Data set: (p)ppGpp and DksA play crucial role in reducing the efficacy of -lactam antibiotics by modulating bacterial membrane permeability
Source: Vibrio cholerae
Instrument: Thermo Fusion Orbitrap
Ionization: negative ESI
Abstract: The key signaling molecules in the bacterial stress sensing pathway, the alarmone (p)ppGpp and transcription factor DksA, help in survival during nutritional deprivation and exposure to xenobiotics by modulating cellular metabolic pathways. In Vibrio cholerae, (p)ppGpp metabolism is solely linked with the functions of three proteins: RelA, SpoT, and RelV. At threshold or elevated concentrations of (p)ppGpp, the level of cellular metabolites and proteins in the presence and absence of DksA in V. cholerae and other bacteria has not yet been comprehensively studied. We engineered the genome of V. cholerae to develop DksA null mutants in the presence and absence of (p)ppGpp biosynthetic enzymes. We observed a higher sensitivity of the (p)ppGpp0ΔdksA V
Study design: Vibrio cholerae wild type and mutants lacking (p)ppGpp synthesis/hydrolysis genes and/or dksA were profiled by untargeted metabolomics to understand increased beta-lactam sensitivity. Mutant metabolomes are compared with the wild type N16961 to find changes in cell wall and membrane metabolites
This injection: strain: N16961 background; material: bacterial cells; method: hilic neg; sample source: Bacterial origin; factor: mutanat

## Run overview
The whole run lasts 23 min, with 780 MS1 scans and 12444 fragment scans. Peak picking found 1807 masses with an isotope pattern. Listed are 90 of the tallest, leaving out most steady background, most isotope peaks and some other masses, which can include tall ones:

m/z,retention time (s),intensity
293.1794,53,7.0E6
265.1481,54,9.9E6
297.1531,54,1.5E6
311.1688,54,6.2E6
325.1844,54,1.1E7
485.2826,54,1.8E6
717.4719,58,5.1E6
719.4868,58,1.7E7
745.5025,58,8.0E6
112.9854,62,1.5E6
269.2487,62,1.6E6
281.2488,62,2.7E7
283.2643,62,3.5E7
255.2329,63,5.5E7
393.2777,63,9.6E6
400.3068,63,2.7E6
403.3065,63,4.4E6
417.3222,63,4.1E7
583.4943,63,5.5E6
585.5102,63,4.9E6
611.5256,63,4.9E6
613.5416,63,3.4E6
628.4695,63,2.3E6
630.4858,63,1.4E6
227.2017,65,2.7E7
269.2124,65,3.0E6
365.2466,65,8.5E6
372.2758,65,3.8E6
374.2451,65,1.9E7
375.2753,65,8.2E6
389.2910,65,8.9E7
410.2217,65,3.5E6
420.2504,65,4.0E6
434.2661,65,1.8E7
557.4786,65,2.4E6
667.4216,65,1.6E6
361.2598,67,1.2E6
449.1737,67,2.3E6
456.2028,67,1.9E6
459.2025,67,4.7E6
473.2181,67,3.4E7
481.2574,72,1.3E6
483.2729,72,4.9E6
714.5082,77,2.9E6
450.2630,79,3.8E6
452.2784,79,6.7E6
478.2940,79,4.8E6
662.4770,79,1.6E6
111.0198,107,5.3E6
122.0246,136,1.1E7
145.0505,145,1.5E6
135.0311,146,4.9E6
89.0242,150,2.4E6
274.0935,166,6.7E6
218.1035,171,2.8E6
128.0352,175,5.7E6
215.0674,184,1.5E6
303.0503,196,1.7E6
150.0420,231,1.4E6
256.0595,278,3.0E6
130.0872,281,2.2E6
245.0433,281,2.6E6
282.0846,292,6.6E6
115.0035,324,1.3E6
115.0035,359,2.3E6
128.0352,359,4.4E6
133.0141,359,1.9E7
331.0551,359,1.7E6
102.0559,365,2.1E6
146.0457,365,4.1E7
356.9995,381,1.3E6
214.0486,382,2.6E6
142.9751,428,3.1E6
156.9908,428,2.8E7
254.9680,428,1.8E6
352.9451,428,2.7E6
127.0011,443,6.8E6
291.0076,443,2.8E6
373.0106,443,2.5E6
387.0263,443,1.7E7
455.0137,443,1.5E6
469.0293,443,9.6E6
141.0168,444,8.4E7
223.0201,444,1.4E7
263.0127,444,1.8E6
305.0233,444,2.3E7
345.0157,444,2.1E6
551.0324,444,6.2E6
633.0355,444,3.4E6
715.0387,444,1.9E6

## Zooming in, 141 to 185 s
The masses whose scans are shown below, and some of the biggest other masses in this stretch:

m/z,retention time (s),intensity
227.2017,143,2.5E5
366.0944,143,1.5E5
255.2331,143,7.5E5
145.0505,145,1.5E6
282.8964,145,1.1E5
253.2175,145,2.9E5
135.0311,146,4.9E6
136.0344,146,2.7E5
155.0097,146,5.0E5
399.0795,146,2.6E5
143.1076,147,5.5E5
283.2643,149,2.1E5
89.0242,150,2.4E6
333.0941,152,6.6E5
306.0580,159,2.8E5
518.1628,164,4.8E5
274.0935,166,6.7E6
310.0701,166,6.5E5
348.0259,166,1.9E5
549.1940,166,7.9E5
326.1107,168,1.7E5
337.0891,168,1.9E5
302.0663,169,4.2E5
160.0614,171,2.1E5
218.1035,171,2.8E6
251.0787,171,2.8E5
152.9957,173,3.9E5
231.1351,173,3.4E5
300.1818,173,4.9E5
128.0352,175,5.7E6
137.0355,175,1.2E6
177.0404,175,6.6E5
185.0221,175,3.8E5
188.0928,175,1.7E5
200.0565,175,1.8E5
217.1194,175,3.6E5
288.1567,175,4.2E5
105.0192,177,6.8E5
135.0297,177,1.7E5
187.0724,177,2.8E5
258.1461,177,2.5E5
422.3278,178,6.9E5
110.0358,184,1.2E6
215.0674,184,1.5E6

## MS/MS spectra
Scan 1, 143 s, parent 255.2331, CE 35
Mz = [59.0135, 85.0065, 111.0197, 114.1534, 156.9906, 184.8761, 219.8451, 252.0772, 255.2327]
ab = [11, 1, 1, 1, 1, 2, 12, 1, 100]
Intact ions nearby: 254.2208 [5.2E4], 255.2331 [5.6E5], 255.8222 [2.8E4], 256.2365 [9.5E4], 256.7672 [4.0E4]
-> Ion C16H31O2-, likely [M-H]- of C16H32O2; structure open.

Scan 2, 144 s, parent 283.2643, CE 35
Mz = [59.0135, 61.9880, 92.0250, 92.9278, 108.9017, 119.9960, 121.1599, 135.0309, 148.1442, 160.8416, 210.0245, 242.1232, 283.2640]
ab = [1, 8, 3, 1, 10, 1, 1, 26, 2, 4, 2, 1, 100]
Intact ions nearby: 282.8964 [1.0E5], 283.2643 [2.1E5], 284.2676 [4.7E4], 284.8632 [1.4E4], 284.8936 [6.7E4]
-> Composition C18H35O2-; not identified further.

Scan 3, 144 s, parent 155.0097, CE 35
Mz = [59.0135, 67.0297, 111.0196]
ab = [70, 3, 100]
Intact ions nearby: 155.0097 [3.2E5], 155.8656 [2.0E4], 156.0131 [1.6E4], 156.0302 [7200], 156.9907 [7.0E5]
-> Composition C5H3N2O4-; not identified further. Estimated probability 1.00.
Peaks:
  111.0196 = C4H3N2O2-
  59.0135 = C2H3O2-

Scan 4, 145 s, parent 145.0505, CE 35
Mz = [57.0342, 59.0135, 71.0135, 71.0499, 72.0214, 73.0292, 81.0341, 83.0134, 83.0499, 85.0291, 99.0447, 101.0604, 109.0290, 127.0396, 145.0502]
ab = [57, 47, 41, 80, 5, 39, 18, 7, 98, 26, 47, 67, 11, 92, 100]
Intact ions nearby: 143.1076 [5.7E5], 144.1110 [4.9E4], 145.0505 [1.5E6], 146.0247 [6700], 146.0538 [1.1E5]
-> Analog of 3-Hydroxyglutaric acid (O=C(O)CC(O)CC(=O)O); mass difference -1.9793, +CH2 -O. Ion C6H9O4-, neutral C6H10O4. The scaffold is a hypothesis.
Peaks:
  145.0502 = C6H9O4- precursor
  127.0396 = C6H7O3-
  101.0604 = C5H9O2-
  99.0447 = C5H7O2-
  85.0291 = C4H5O2-
  83.0499 = C5H7O-
  59.0135 = C2H3O2-
  57.0342 = C3H5O-

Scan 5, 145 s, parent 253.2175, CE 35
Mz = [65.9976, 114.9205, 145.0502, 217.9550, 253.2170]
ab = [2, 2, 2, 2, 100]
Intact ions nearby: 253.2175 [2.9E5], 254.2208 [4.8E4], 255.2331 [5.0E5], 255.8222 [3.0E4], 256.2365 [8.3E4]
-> Best ion formula, uncertain: C16H29O2-.

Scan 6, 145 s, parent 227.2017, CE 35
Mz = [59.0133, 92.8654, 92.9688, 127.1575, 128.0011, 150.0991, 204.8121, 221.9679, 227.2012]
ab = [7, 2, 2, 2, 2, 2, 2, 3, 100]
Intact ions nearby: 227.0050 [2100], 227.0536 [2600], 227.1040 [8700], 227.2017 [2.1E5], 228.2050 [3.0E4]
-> Composition C14H27O2-; not identified further.

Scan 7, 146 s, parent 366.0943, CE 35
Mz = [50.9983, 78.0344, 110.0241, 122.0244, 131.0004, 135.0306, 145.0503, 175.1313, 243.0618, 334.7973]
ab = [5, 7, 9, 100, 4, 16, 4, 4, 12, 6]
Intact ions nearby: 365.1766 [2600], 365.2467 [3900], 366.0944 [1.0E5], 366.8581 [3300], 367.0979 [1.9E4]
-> No confident formula. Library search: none.

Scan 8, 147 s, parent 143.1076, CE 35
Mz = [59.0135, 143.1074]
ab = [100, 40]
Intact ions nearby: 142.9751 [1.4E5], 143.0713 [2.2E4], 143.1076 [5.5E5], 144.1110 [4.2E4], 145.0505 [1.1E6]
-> Ion C8H15O2-, likely [M-H]- of C8H16O2; structure open. Estimated probability 0.80.
Structure candidates for C8H16O2 [M-H]-, most likely first:
  Hexyl acetate, CCCCCCOC(C)=O 25%
  other 75%
Peaks:
  143.1074 = C8H15O2- precursor
  59.0135 = C2H3O2-

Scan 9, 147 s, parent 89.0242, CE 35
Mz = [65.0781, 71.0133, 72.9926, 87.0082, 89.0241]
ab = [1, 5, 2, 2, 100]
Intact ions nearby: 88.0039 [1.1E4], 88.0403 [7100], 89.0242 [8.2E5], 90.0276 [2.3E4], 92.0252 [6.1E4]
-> Ion C3H5O3-, likely [M-H]- of C3H6O3; structure open. Estimated probability 0.79.
Structure candidates for C3H6O3 [M-H]-, most likely first:
  Lactic acid, CC(O)C(=O)O 26%
  Dihydroxyacetone, O=C(CO)CO 13%
  1,1-dihydroxypropan-2-one, CC(=O)C(O)O 5%
  other 56%
Peaks:
  89.0241 = C3H5O3- precursor
  72.9926 = C2HO3-
  71.0133 = C3H3O2-

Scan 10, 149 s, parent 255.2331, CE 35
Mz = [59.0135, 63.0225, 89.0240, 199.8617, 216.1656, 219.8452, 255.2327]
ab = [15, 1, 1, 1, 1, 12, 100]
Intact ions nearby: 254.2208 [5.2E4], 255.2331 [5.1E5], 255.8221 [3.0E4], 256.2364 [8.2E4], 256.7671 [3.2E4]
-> Ion C16H31O2-, likely [M-H]- of C16H32O2; structure open. Estimated probability 0.74.
Peaks:
  255.2327 = C16H31O2- precursor
  59.0135 = C2H3O2-

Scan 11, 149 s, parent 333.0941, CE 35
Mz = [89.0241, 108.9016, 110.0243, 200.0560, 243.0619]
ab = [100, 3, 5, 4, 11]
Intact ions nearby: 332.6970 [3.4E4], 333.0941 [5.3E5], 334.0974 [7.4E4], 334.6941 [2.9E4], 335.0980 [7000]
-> Best ion formula, uncertain: C12H17N2O9-. Estimated probability 0.60.
Peaks:
  243.0619 = C9H11N2O6-
  110.0243 = C5H4NO2-
  89.0241 = C3H5O3-

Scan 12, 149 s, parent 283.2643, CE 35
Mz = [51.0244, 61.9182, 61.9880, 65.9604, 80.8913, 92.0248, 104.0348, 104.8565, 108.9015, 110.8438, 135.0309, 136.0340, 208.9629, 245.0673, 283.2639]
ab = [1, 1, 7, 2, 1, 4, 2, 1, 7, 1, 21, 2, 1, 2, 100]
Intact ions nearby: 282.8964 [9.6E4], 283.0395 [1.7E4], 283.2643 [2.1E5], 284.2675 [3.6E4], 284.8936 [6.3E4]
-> Composition C18H35O2-; not identified further.

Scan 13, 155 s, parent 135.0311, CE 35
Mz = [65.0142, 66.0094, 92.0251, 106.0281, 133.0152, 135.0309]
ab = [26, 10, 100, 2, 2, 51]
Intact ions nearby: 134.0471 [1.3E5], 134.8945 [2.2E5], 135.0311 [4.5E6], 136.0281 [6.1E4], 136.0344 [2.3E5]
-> Composition C5H3N4O-; not identified further. Estimated probability 1.00.
Peaks:
  135.0309 = C5H3N4O- precursor
  92.0251 = C4H2N3-
  65.0142 = C3HN2-

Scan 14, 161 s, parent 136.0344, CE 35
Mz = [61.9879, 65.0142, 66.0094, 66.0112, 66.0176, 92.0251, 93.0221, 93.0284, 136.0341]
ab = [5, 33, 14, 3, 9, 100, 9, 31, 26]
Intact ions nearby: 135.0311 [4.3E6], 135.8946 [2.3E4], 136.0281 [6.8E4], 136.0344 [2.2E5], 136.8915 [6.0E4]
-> Ion C5H3N4O-, likely [M-H]- of C5H4N4O; structure open. Estimated probability 0.93. Likely class: Imidazopyrimidines. The selected precursor is its M+1 isotope peak.

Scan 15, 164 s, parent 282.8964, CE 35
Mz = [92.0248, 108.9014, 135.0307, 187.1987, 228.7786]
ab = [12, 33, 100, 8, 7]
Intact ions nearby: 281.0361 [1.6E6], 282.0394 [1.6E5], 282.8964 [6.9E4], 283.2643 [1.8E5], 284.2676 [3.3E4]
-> No confident formula. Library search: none. The spectrum may be mixed.

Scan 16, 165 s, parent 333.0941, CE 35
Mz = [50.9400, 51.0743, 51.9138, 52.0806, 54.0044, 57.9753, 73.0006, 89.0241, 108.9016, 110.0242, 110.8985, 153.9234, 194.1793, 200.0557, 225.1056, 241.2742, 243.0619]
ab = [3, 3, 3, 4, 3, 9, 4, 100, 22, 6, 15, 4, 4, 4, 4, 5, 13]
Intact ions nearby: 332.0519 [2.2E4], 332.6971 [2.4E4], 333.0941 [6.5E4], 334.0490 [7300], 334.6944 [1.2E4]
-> Formula candidates: C12H17N2O9-, score 0.58. The first would be C12H18N2O9 as [M-H]-. Assuming C12H17N2O9-: fragment formulas: 243.0619 C9H11N2O6-, 200.0557 C8H10NO5-, 110.0242 C5H4NO2-, 89.0241 C3H5O3-. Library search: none.

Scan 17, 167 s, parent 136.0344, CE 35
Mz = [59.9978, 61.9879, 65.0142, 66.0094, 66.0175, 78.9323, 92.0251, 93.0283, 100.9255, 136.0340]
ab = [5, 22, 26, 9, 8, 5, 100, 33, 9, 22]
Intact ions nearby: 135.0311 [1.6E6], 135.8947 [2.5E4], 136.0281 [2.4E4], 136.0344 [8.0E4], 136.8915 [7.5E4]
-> Composition C5H3N4O-; not identified further. Estimated probability 0.98. Likely class: Imidazopyrimidines. The selected precursor is its M+1 isotope peak.

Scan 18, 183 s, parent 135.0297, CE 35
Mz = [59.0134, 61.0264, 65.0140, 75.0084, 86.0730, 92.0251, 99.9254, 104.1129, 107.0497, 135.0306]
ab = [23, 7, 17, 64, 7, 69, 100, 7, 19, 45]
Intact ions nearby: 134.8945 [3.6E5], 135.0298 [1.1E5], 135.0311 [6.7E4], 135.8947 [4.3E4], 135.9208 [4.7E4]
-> Best ion formula, uncertain: C4H7O5-. The spectrum may be mixed.

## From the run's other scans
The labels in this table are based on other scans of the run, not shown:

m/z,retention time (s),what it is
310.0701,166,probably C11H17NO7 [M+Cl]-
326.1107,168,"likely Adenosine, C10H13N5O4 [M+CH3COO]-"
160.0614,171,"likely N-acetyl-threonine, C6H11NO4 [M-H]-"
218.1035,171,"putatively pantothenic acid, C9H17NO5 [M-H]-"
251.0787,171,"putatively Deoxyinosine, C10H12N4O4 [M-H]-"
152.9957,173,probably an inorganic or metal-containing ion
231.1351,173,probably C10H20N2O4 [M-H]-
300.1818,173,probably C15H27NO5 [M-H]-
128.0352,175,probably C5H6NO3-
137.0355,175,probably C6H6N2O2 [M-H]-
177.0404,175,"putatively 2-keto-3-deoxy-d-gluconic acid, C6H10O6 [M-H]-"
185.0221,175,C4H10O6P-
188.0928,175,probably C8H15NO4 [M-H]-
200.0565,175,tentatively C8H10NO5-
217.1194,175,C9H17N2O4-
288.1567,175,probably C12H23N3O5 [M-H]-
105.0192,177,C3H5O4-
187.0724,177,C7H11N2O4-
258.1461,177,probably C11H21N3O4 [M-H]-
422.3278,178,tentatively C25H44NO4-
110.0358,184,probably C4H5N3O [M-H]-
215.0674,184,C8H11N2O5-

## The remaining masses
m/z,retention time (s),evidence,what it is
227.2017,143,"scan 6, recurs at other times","probably C14H27O2- (perhaps background, or a peak's tail)"
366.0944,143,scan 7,unknown
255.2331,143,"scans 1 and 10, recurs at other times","probably C16H32O2 [M-H]- (perhaps background, or a peak's tail)"
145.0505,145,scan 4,C6H9O4-
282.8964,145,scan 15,unknown
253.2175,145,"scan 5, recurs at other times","tentatively C16H29O2- (perhaps background, or a peak's tail)"
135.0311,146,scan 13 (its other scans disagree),C5H3N4O-
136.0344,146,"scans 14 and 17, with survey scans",probably an isotope peak of 135.0311
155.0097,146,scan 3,C5H3N2O4-
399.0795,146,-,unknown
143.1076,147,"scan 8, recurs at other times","probably C8H16O2 [M-H]- (perhaps background, or a peak's tail)"
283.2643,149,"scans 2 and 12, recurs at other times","probably C18H35O2- (perhaps background, or a peak's tail)"
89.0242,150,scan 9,probably C3H6O3 [M-H]-
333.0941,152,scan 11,tentatively C12H17N2O9-
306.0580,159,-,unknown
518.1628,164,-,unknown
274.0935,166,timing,probably [M-H]- of the molecule that gives 310.0701 (C11H17NO7)
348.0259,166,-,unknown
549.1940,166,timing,probably [2M-H]- of the molecule that gives 310.0701 (C11H17NO7)
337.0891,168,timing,probably [M+NO3]- of the molecule that gives 310.0701 (C11H17NO7)
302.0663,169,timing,probably [M+Cl]- of the molecule that gives 326.1107 (likely Adenosine)
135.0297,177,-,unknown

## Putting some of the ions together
- At 166 s, 4 masses probably come from one molecule, C11H17NO7: 310.0701 [M+Cl]-, 274.0935 [M-H]-, 337.0891 [M+NO3]- and 549.1940 [2M-H]-.
- At 168 s, 2 masses probably come from one molecule, likely Adenosine (C10H13N5O4): 326.1107 [M+CH3COO]- and 302.0663 [M+Cl]-.